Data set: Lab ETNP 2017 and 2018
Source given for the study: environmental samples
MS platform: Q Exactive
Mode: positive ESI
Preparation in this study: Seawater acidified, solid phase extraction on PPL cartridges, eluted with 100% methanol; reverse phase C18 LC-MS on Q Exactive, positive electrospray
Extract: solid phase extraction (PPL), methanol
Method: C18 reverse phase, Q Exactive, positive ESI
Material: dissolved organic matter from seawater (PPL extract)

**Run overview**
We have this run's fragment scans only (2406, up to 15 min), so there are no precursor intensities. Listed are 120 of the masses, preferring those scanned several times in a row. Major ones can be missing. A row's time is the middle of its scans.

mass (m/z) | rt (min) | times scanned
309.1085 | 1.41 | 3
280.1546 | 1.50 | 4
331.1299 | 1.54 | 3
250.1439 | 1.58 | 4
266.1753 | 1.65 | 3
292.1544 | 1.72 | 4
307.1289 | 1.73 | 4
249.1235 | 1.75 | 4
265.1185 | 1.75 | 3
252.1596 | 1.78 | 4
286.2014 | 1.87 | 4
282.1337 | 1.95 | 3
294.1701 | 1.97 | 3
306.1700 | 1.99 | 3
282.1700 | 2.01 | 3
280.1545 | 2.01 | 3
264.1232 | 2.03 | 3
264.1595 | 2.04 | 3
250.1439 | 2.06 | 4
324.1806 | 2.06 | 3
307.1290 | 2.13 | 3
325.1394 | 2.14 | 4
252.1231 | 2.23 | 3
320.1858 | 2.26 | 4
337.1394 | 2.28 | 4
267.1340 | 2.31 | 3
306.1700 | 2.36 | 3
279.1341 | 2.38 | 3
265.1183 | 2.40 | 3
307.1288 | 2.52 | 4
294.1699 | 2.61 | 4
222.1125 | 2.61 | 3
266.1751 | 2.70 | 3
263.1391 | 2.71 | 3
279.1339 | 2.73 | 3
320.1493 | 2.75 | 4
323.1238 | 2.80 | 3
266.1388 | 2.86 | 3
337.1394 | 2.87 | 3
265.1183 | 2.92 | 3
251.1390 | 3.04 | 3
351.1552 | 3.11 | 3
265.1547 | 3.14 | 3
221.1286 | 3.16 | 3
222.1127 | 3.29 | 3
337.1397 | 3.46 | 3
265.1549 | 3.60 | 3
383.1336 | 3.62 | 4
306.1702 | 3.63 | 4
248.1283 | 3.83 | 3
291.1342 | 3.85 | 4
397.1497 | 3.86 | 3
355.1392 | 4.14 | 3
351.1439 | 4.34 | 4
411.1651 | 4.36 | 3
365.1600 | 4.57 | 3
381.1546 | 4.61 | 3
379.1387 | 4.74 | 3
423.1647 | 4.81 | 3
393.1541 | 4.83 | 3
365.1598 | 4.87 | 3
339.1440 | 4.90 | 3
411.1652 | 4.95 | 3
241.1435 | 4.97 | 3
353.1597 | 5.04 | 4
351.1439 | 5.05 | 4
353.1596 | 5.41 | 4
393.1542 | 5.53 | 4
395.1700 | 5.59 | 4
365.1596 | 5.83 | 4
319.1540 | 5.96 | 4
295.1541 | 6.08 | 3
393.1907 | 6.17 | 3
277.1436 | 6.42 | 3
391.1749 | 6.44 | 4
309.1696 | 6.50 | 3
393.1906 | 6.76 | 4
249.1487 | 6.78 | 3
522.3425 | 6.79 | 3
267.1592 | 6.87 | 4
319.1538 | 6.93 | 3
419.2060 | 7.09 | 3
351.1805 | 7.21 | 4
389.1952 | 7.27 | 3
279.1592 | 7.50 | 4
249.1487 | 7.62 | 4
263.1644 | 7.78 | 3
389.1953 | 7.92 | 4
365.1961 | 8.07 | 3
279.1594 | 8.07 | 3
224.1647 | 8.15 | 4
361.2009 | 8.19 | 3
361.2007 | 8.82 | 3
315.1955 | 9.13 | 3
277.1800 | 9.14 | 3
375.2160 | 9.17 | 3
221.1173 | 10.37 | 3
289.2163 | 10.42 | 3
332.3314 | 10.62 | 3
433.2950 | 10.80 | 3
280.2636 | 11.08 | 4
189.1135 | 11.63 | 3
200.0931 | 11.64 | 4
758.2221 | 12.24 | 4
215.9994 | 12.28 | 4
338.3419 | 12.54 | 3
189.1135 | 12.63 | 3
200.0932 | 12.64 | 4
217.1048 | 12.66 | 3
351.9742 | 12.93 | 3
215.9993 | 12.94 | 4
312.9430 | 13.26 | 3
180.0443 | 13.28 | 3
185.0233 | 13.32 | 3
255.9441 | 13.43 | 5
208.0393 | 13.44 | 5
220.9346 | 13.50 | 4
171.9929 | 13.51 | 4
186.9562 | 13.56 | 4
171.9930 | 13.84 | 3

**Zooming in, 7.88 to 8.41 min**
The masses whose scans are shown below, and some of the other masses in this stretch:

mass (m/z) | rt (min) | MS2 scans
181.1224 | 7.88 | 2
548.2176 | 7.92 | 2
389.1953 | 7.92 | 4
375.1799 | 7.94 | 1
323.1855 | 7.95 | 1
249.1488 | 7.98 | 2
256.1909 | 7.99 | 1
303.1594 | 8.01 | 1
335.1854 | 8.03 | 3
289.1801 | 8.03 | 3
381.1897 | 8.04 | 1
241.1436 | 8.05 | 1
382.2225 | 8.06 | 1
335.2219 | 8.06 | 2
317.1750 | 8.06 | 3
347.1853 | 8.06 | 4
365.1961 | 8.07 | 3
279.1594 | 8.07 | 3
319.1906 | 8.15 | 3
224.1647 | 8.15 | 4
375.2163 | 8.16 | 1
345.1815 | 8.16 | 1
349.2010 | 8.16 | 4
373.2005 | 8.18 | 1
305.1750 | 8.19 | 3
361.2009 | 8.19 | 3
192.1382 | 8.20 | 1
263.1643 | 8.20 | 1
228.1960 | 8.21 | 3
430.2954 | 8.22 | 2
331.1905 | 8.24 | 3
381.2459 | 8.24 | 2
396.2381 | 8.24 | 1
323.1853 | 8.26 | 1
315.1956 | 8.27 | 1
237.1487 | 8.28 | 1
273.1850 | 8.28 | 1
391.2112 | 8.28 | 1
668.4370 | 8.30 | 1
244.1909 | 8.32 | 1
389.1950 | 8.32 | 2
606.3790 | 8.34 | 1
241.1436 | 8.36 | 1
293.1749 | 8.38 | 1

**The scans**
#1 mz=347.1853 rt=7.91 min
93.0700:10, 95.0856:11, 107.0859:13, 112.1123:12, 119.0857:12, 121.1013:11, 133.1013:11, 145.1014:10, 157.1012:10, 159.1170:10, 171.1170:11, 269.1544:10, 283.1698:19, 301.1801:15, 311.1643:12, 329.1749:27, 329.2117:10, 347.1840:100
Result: Composition C20H27O5+; not identified further.
Peak assignments:
- 347.1840 precursor
- 329.1749 C20H25O4+
- 311.1643 C20H23O3+
- 301.1801 C19H25O3+
- 283.1698 C19H23O2+
- 269.1544 C18H21O2+
- 171.1170 C13H15+
- 159.1170 C12H15+
- 157.1012 C12H13+
- 119.0857 C9H11+
- 107.0859 C8H11+
- 95.0856 C7H11+
- 93.0700 C7H9+

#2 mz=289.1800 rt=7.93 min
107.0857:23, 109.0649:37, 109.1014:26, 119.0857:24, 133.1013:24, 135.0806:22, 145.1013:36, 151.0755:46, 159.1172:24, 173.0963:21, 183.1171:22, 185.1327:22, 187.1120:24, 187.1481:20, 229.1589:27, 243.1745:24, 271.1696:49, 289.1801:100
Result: Composition C18H25O3+; not identified further.
Peak assignments:
- 289.1801 precursor
- 271.1696 C18H23O2+
- 243.1745 C17H23O+
- 229.1589 C16H21O+
- 187.1481 C14H19+
- 187.1120 C13H15O+
- 185.1327 C14H17+
- 183.1171 C14H15+
- 173.0963 C12H13O+
- 159.1172 C12H15+
- 151.0755 C9H11O2+
- 135.0806 C9H11O+
- 119.0857 C9H11+
- 109.1014 C8H13+
- 109.0649 C7H9O+
- 107.0857 C8H11+

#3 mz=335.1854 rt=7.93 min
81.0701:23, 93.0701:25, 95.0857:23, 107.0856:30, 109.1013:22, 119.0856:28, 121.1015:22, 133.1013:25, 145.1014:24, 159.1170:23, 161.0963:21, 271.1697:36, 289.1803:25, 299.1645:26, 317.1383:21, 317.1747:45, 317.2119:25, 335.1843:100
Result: Composition C19H27O5+; not identified further.
Peak assignments:
- 335.1843 precursor
- 317.1747 C19H25O4+
- 299.1645 C19H23O3+
- 289.1803 C18H25O3+
- 271.1697 C18H23O2+
- 161.0963 C11H13O+
- 159.1170 C12H15+
- 119.0856 C9H11+
- 109.1013 C8H13+
- 107.0856 C8H11+
- 95.0857 C7H11+
- 93.0701 C7H9+
- 81.0701 C6H9+

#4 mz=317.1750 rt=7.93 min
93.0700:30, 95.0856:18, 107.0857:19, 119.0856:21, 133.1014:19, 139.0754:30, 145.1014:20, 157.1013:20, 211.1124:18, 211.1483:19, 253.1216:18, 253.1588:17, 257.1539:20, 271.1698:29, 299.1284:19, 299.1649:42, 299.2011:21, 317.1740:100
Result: Composition C19H25O4+; not identified further.
Peak assignments:
- 317.1740 precursor
- 299.1649 C19H23O3+
- 271.1698 C18H23O2+
- 257.1539 C17H21O2+
- 253.1588 C18H21O+
- 253.1216 C17H17O2+
- 211.1483 C16H19+
- 211.1124 C15H15O+
- 157.1013 C12H13+
- 139.0754 C8H11O2+
- 119.0856 C9H11+
- 107.0857 C8H11+
- 95.0856 C7H11+
- 93.0700 C7H9+

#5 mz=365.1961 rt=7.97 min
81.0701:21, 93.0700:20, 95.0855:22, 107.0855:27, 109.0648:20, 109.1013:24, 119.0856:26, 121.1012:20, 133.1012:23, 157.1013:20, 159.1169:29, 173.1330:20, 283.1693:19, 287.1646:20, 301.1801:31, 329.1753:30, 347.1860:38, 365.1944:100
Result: Likely formula C20H28O6 ([M+H]+, ion C20H29O6+).
Peak assignments:
- 365.1944 precursor
- 347.1860 C20H27O5+
- 329.1753 C20H25O4+
- 301.1801 C19H25O3+
- 287.1646 C18H23O3+
- 283.1693 C19H23O2+
- 173.1330 C13H17+
- 159.1169 C12H15+
- 157.1013 C12H13+
- 119.0856 C9H11+
- 109.1013 C8H13+
- 109.0648 C7H9O+
- 107.0855 C8H11+
- 95.0855 C7H11+
- 93.0700 C7H9+
- 81.0701 C6H9+

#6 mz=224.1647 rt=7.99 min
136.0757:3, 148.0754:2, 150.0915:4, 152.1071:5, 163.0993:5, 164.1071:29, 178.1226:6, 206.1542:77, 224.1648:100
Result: Composition C13H22NO2+; not identified further.
Peak assignments:
- 224.1648 precursor
- 206.1542 C13H20NO+
- 178.1226 C11H16NO+
- 164.1071 C10H14NO+
- 152.1071 C9H14NO+
- 150.0915 C9H12NO+

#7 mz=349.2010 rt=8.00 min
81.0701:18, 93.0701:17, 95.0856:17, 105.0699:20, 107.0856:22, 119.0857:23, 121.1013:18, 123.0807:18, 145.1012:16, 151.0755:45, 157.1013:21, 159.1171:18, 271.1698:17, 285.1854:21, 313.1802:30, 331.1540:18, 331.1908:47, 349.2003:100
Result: Likely formula C20H28O5 ([M+H]+, ion C20H29O5+).
Peak assignments:
- 349.2003 precursor
- 331.1908 C20H27O4+
- 313.1802 C20H25O3+
- 285.1854 C19H25O2+
- 271.1698 C18H23O2+
- 159.1171 C12H15+
- 157.1013 C12H13+
- 151.0755 C9H11O2+
- 123.0807 C8H11O+
- 119.0857 C9H11+
- 107.0856 C8H11+
- 105.0699 C8H9+
- 95.0856 C7H11+
- 93.0701 C7H9+
- 81.0701 C6H9+

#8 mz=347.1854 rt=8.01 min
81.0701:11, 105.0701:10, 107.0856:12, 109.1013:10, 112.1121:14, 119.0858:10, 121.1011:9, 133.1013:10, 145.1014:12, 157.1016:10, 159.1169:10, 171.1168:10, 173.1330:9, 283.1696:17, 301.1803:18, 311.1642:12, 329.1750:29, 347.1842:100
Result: Composition C20H27O5+; not identified further.
Peak assignments:
- 347.1842 precursor
- 329.1750 C20H25O4+
- 311.1642 C20H23O3+
- 301.1803 C19H25O3+
- 283.1696 C19H23O2+
- 173.1330 C13H17+
- 171.1168 C13H15+
- 159.1169 C12H15+
- 157.1016 C12H13+
- 119.0858 C9H11+
- 109.1013 C8H13+
- 107.0856 C8H11+
- 105.0701 C8H9+
- 81.0701 C6H9+

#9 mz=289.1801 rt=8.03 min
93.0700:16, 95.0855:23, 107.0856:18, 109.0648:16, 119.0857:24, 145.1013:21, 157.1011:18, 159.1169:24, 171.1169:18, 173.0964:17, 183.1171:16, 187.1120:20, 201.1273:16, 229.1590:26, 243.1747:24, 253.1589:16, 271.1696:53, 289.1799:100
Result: Composition C18H25O3+; not identified further.
Peak assignments:
- 289.1799 precursor
- 271.1696 C18H23O2+
- 253.1589 C18H21O+
- 243.1747 C17H23O+
- 229.1590 C16H21O+
- 201.1273 C14H17O+
- 187.1120 C13H15O+
- 183.1171 C14H15+
- 173.0964 C12H13O+
- 171.1169 C13H15+
- 159.1169 C12H15+
- 157.1011 C12H13+
- 119.0857 C9H11+
- 109.0648 C7H9O+
- 107.0856 C8H11+
- 95.0855 C7H11+
- 93.0700 C7H9+

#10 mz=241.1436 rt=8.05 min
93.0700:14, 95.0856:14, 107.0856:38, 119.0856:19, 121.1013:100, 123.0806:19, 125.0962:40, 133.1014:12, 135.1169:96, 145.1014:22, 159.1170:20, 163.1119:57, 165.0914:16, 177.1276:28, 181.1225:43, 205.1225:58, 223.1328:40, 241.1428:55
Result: Likely formula C13H20O4 ([M+H]+, ion C13H21O4+).
Peak assignments:
- 241.1428 precursor
- 223.1328 C13H19O3+
- 205.1225 C13H17O2+
- 181.1225 C11H17O2+
- 177.1276 C12H17O+
- 165.0914 C10H13O2+
- 163.1119 C11H15O+
- 159.1170 C12H15+
- 135.1169 C10H15+
- 125.0962 C8H13O+
- 123.0806 C8H11O+
- 119.0856 C9H11+
- 107.0856 C8H11+
- 95.0856 C7H11+
- 93.0700 C7H9+

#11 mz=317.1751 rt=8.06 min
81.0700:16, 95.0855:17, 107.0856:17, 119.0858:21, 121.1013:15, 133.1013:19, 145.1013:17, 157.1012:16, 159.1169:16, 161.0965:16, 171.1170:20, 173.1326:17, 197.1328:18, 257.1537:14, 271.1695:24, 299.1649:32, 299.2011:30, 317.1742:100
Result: Composition C19H25O4+; not identified further.
Peak assignments:
- 317.1742 precursor
- 299.1649 C19H23O3+
- 271.1695 C18H23O2+
- 257.1537 C17H21O2+
- 197.1328 C15H17+
- 173.1326 C13H17+
- 171.1170 C13H15+
- 161.0965 C11H13O+
- 159.1169 C12H15+
- 157.1012 C12H13+
- 119.0858 C9H11+
- 107.0856 C8H11+
- 95.0855 C7H11+
- 81.0700 C6H9+

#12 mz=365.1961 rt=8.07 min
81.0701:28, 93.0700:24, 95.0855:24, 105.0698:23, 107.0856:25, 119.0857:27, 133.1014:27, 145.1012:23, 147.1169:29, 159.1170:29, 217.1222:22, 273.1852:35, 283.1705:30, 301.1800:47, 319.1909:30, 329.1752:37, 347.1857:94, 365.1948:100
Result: Composition C20H29O6+; not identified further.
Peak assignments:
- 365.1948 precursor
- 347.1857 C20H27O5+
- 329.1752 C20H25O4+
- 319.1909 C19H27O4+
- 301.1800 C19H25O3+
- 273.1852 C18H25O2+
- 217.1222 C14H17O2+
- 159.1170 C12H15+
- 147.1169 C11H15+
- 119.0857 C9H11+
- 107.0856 C8H11+
- 105.0698 C8H9+
- 95.0855 C7H11+
- 93.0700 C7H9+
- 81.0701 C6H9+

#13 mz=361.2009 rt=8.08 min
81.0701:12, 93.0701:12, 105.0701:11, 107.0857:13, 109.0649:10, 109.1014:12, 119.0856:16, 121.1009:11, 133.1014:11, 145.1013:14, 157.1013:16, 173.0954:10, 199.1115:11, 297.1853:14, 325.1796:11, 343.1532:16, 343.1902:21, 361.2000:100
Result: Composition C21H29O5+; not identified further.
Peak assignments:
- 361.2000 precursor
- 343.1902 C21H27O4+
- 325.1796 C21H25O3+
- 297.1853 C20H25O2+
- 199.1115 C14H15O+
- 173.0954 C12H13O+
- 157.1013 C12H13+
- 119.0856 C9H11+
- 109.1014 C8H13+
- 109.0649 C7H9O+
- 107.0857 C8H11+
- 105.0701 C8H9+
- 93.0701 C7H9+
- 81.0701 C6H9+

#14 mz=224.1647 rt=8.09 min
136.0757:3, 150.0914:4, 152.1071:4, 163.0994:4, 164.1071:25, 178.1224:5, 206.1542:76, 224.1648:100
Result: Likely formula C13H21NO2 ([M+H]+, ion C13H22NO2+).
Peak assignments:
- 224.1648 precursor
- 206.1542 C13H20NO+
- 178.1224 C11H16NO+
- 164.1071 C10H14NO+
- 152.1071 C9H14NO+
- 150.0914 C9H12NO+

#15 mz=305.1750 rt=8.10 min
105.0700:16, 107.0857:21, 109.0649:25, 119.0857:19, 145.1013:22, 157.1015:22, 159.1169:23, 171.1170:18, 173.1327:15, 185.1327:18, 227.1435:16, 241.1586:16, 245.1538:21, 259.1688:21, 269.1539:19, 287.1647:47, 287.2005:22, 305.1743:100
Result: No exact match. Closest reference: parthenolide, C=C1C(=O)OC2C1CCC(C)=CCCC1(C)OC21 ([M+H]+ 249.1485), shifted by +56.0262 (+C3H4O). Formula C18H24O4, [M+H]+. The formula is firmer than the structure.
Peak assignments:
- 305.1743 precursor
- 287.1647 C18H23O3+
- 269.1539 C18H21O2+
- 259.1688 C17H23O2+
- 245.1538 C16H21O2+
- 241.1586 C17H21O+
- 227.1435 C16H19O+
- 185.1327 C14H17+
- 171.1170 C13H15+
- 159.1169 C12H15+
- 157.1015 C12H13+
- 119.0857 C9H11+
- 109.0649 C7H9O+
- 107.0857 C8H11+
- 105.0700 C8H9+

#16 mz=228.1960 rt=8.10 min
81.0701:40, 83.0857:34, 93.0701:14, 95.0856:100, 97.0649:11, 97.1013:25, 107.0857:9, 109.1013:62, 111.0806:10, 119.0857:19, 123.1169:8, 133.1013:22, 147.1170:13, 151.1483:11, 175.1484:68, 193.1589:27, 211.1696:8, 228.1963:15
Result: Composition C13H26NO2+; not identified further.
Peak assignments:
- 228.1963 precursor
- 211.1696 C13H23O2+
- 193.1589 C13H21O+
- 175.1484 C13H19+
- 151.1483 C11H19+
- 147.1170 C11H15+
- 123.1169 C9H15+
- 119.0857 C9H11+
- 111.0806 C7H11O+
- 109.1013 C8H13+
- 107.0857 C8H11+
- 97.1013 C7H13+
- 97.0649 C6H9O+
- 95.0856 C7H11+
- 93.0701 C7H9+
- 83.0857 C6H11+
- 81.0701 C6H9+

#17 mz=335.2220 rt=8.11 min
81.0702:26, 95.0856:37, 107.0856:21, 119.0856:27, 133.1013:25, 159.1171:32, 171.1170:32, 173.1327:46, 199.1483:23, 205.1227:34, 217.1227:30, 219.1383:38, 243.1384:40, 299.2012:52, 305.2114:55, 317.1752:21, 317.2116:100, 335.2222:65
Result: Likely formula C20H30O4 ([M+H]+, ion C20H31O4+).
Peak assignments:
- 335.2222 precursor
- 317.2116 C20H29O3+
- 305.2114 C19H29O3+
- 299.2012 C20H27O2+
- 219.1383 C14H19O2+
- 217.1227 C14H17O2+
- 205.1227 C13H17O2+
- 199.1483 C15H19+
- 173.1327 C13H17+
- 171.1170 C13H15+
- 159.1171 C12H15+
- 119.0856 C9H11+
- 107.0856 C8H11+
- 95.0856 C7H11+
- 81.0702 C6H9+

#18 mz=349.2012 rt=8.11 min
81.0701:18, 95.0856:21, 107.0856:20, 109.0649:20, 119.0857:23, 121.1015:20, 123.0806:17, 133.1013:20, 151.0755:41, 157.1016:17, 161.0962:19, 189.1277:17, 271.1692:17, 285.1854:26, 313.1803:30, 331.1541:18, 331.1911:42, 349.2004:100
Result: Composition C20H29O5+; not identified further.
Peak assignments:
- 349.2004 precursor
- 331.1911 C20H27O4+
- 313.1803 C20H25O3+
- 285.1854 C19H25O2+
- 271.1692 C18H23O2+
- 189.1277 C13H17O+
- 161.0962 C11H13O+
- 157.1016 C12H13+
- 151.0755 C9H11O2+
- 123.0806 C8H11O+
- 119.0857 C9H11+
- 109.0649 C7H9O+
- 107.0856 C8H11+
- 95.0856 C7H11+
- 81.0701 C6H9+

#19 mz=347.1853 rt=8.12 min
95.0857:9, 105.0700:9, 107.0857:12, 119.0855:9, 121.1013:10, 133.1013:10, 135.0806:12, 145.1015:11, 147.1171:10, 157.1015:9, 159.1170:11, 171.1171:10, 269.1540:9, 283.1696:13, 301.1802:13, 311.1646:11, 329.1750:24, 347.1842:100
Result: Composition C20H27O5+; not identified further.
Peak assignments:
- 347.1842 precursor
- 329.1750 C20H25O4+
- 311.1646 C20H23O3+
- 301.1802 C19H25O3+
- 283.1696 C19H23O2+
- 269.1540 C18H21O2+
- 171.1171 C13H15+
- 159.1170 C12H15+
- 157.1015 C12H13+
- 147.1171 C11H15+
- 135.0806 C9H11O+
- 119.0855 C9H11+
- 107.0857 C8H11+
- 105.0700 C8H9+
- 95.0857 C7H11+

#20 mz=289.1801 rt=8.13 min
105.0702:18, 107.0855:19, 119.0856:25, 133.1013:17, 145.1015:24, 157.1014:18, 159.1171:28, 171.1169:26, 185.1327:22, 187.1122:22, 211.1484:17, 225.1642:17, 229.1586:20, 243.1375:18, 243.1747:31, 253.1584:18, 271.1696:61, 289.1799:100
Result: Composition C18H25O3+; not identified further.
Peak assignments:
- 289.1799 precursor
- 271.1696 C18H23O2+
- 253.1584 C18H21O+
- 243.1747 C17H23O+
- 243.1375 C16H19O2+
- 229.1586 C16H21O+
- 225.1642 C17H21+
- 211.1484 C16H19+
- 187.1122 C13H15O+
- 185.1327 C14H17+
- 171.1169 C13H15+
- 159.1171 C12H15+
- 157.1014 C12H13+
- 119.0856 C9H11+
- 107.0855 C8H11+
- 105.0702 C8H9+

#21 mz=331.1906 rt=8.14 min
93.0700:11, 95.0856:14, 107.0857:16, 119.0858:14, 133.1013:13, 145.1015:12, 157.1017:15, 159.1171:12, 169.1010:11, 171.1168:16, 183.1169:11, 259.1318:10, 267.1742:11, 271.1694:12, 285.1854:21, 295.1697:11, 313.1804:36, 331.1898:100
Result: Composition C20H27O4+; not identified further.
Peak assignments:
- 331.1898 precursor
- 313.1804 C20H25O3+
- 295.1697 C20H23O2+
- 285.1854 C19H25O2+
- 271.1694 C18H23O2+
- 267.1742 C19H23O+
- 183.1169 C14H15+
- 171.1168 C13H15+
- 169.1010 C13H13+
- 159.1171 C12H15+
- 157.1017 C12H13+
- 119.0858 C9H11+
- 107.0857 C8H11+
- 95.0856 C7H11+
- 93.0700 C7H9+

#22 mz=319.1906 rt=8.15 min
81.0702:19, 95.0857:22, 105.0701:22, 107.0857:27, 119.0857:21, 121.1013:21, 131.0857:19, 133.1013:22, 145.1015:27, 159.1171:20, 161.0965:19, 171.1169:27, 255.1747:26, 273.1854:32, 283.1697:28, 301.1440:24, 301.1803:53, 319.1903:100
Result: Composition C19H27O4+; not identified further.
Peak assignments:
- 319.1903 precursor
- 301.1803 C19H25O3+
- 283.1697 C19H23O2+
- 273.1854 C18H25O2+
- 255.1747 C18H23O+
- 171.1169 C13H15+
- 161.0965 C11H13O+
- 159.1171 C12H15+
- 131.0857 C10H11+
- 119.0857 C9H11+
- 107.0857 C8H11+
- 105.0701 C8H9+
- 95.0857 C7H11+
- 81.0702 C6H9+

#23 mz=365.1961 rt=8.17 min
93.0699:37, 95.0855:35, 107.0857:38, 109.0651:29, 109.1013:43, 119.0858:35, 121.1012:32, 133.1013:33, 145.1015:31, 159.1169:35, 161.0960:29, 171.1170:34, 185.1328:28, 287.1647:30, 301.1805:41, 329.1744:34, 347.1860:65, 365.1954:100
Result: Likely formula C20H28O6 ([M+H]+, ion C20H29O6+).
Peak assignments:
- 365.1954 precursor
- 347.1860 C20H27O5+
- 329.1744 C20H25O4+
- 301.1805 C19H25O3+
- 287.1647 C18H23O3+
- 185.1328 C14H17+
- 171.1170 C13H15+
- 161.0960 C11H13O+
- 159.1169 C12H15+
- 119.0858 C9H11+
- 109.1013 C8H13+
- 109.0651 C7H9O+
- 107.0857 C8H11+
- 95.0855 C7H11+
- 93.0699 C7H9+

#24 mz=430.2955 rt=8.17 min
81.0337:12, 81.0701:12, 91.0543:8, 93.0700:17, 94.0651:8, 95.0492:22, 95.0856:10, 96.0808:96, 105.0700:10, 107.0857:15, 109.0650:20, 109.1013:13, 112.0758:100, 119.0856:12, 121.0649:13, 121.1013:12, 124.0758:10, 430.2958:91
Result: Composition C26H40NO4+; not identified further.
Peak assignments:
- 430.2958 precursor
- 124.0758 C7H10NO+
- 121.0649 C8H9O+
- 119.0856 C9H11+
- 112.0758 C6H10NO+
- 109.1013 C8H13+
- 109.0650 C7H9O+
- 107.0857 C8H11+
- 105.0700 C8H9+
- 96.0808 C6H10N+
- 95.0856 C7H11+
- 95.0492 C6H7O+
- 94.0651 C6H8N+
- 93.0700 C7H9+
- 91.0543 C7H7+
- 81.0701 C6H9+
- 81.0337 C5H5O+

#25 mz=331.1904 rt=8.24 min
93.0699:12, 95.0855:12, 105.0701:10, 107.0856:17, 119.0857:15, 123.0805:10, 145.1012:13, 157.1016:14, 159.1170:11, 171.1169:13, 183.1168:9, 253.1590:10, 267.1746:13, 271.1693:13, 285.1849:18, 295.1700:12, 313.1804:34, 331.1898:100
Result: Level 3: related to the [M+H]+ ion of 3,8,12,16-tetramethyl-7,18-dioxatricyclo[13.3.0.06,8]octadeca-2,11,15-trien-17-one, CC1=CCCC2(C)OC2CCC(C)=CC2OC(=O)C(C)=C2CC1, with +O -H2 (+13.9793 Da). So [M+H]+ of C20H26O4. Treat the relationship as a lead only.
Peak assignments:
- 331.1898 precursor
- 313.1804 C20H25O3+
- 295.1700 C20H23O2+
- 285.1849 C19H25O2+
- 271.1693 C18H23O2+
- 267.1746 C19H23O+
- 183.1168 C14H15+
- 171.1169 C13H15+
- 159.1170 C12H15+
- 157.1016 C12H13+
- 123.0805 C8H11O+
- 119.0857 C9H11+
- 107.0856 C8H11+
- 105.0701 C8H9+
- 95.0855 C7H11+
- 93.0699 C7H9+

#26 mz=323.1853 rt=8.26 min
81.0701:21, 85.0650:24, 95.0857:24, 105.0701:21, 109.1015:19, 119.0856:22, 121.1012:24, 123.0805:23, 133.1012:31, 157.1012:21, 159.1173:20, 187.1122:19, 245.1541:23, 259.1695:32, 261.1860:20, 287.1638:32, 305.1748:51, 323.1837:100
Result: Likely formula C18H26O5 ([M+H]+, ion C18H27O5+).
Peak assignments:
- 323.1837 precursor
- 305.1748 C18H25O4+
- 287.1638 C18H23O3+
- 261.1860 C17H25O2+
- 259.1695 C17H23O2+
- 245.1541 C16H21O2+
- 187.1122 C13H15O+
- 159.1173 C12H15+
- 157.1012 C12H13+
- 123.0805 C8H11O+
- 119.0856 C9H11+
- 109.1015 C8H13+
- 105.0701 C8H9+
- 95.0857 C7H11+
- 85.0650 C5H9O+
- 81.0701 C6H9+

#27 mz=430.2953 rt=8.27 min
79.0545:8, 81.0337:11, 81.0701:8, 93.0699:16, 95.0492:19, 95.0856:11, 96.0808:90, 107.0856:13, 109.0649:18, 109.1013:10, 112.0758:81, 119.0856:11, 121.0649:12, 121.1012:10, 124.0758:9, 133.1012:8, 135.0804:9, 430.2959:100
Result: Composition C26H40NO4+; not identified further.
Peak assignments:
- 430.2959 precursor
- 135.0804 C9H11O+
- 124.0758 C7H10NO+
- 121.0649 C8H9O+
- 119.0856 C9H11+
- 112.0758 C6H10NO+
- 109.1013 C8H13+
- 109.0649 C7H9O+
- 107.0856 C8H11+
- 96.0808 C6H10N+
- 95.0856 C7H11+
- 95.0492 C6H7O+
- 93.0699 C7H9+
- 81.0701 C6H9+
- 81.0337 C5H5O+
- 79.0545 C6H7+

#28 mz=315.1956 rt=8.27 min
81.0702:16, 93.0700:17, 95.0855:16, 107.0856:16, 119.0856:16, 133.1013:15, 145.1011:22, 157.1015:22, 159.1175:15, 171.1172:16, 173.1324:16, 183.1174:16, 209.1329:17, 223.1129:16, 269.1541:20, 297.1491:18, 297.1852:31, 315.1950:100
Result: Composition C20H27O3+; not identified further.
Peak assignments:
- 315.1950 precursor
- 297.1852 C20H25O2+
- 269.1541 C18H21O2+
- 209.1329 C16H17+
- 183.1174 C14H15+
- 173.1324 C13H17+
- 171.1172 C13H15+
- 159.1175 C12H15+
- 157.1015 C12H13+
- 119.0856 C9H11+
- 107.0856 C8H11+
- 95.0855 C7H11+
- 93.0700 C7H9+
- 81.0702 C6H9+

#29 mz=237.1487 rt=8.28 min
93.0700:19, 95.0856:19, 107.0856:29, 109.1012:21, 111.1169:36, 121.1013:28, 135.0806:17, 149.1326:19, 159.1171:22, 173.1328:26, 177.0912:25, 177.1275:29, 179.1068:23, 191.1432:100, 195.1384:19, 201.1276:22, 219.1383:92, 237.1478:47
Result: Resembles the [M+H]+ spectrum of Terrecyclic Acid (C=C1C(=O)CC2C3CCC(C(=O)O)C12CC3(C)C, m/z 249.1485); the precursor differs by -C. So [M+H]+ of C14H20O3. The scaffold is a hypothesis.
Peak assignments:
- 237.1478 precursor
- 219.1383 C14H19O2+
- 201.1276 C14H17O+
- 195.1384 C12H19O2+
- 191.1432 C13H19O+
- 177.1275 C12H17O+
- 177.0912 C11H13O2+
- 173.1328 C13H17+
- 159.1171 C12H15+
- 149.1326 C11H17+
- 135.0806 C9H11O+
- 109.1012 C8H13+
- 107.0856 C8H11+
- 95.0856 C7H11+
- 93.0700 C7H9+

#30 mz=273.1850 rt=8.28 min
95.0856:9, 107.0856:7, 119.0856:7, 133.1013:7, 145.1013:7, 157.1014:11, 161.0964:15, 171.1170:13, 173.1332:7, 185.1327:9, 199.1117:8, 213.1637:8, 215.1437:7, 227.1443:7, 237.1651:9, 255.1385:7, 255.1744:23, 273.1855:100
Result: Composition C18H25O2+; not identified further.
Peak assignments:
- 273.1855 precursor
- 255.1744 C18H23O+
- 215.1437 C15H19O+
- 213.1637 C16H21+
- 199.1117 C14H15O+
- 185.1327 C14H17+
- 173.1332 C13H17+
- 171.1170 C13H15+
- 161.0964 C11H13O+
- 157.1014 C12H13+
- 119.0856 C9H11+
- 107.0856 C8H11+
- 95.0856 C7H11+

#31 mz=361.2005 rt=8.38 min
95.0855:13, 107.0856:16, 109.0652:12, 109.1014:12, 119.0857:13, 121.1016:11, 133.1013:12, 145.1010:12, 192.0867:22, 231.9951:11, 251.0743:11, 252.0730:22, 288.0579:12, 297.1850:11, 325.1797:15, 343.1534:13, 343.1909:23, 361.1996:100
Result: Composition C21H29O5+; not identified further.
Peak assignments:
- 361.1996 precursor
- 343.1909 C21H27O4+
- 325.1797 C21H25O3+
- 297.1850 C20H25O2+
- 119.0857 C9H11+
- 109.1014 C8H13+
- 109.0652 C7H9O+
- 107.0856 C8H11+
- 95.0855 C7H11+

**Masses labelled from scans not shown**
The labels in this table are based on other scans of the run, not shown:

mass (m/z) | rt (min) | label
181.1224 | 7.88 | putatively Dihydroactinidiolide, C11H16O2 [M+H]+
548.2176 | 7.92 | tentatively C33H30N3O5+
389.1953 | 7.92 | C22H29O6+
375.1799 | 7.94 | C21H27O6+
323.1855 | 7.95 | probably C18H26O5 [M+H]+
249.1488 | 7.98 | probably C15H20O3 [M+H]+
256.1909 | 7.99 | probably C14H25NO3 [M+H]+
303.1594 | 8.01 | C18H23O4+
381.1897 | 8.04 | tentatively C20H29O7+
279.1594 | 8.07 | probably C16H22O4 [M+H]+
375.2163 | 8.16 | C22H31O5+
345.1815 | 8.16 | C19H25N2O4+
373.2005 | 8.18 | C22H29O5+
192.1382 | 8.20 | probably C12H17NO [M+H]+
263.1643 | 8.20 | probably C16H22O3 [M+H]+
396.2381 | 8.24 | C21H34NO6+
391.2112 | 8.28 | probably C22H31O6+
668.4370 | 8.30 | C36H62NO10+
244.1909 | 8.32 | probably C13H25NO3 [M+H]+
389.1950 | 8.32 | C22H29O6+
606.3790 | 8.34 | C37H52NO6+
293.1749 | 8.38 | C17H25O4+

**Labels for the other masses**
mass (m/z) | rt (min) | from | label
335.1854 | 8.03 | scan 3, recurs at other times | C19H27O5+ (perhaps background, or a peak's tail)
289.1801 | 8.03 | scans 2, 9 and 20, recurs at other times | C18H25O3+ (perhaps background, or a peak's tail)
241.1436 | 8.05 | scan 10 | probably C13H20O4 [M+H]+
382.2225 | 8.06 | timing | probably [M+NH4]+ of the molecule that gives 365.1961 (C20H28O6)
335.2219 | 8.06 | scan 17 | probably C20H30O4 [M+H]+
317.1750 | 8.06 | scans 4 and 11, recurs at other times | C19H25O4+ (perhaps background, or a peak's tail)
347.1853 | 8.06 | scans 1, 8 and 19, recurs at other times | C20H27O5+ (perhaps background, or a peak's tail)
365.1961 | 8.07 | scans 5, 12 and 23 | probably C20H28O6 [M+H]+
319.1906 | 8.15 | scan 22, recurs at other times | C19H27O4+ (perhaps background, or a peak's tail)
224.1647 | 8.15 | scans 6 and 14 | probably C13H21NO2 [M+H]+
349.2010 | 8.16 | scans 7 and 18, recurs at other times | probably C20H28O5 [M+H]+ (perhaps background, or a peak's tail)
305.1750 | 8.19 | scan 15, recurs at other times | probably C18H24O4 [M+H]+ (perhaps background, or a peak's tail)
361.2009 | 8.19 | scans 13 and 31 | C21H29O5+
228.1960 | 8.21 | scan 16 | C13H26NO2+
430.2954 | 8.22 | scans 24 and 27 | C26H40NO4+
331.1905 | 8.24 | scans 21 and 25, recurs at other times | probably C20H26O4 [M+H]+ (perhaps background, or a peak's tail)
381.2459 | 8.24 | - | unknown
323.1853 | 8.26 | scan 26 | probably C18H26O5 [M+H]+
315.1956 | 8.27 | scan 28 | C20H27O3+
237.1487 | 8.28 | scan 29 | probably C14H20O3 [M+H]+
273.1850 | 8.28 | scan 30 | C18H25O2+
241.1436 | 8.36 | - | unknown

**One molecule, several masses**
- At 8.07 min, 2 masses probably come from one molecule, C20H28O6: 365.1961 [M+H]+ and 382.2225 [M+NH4]+.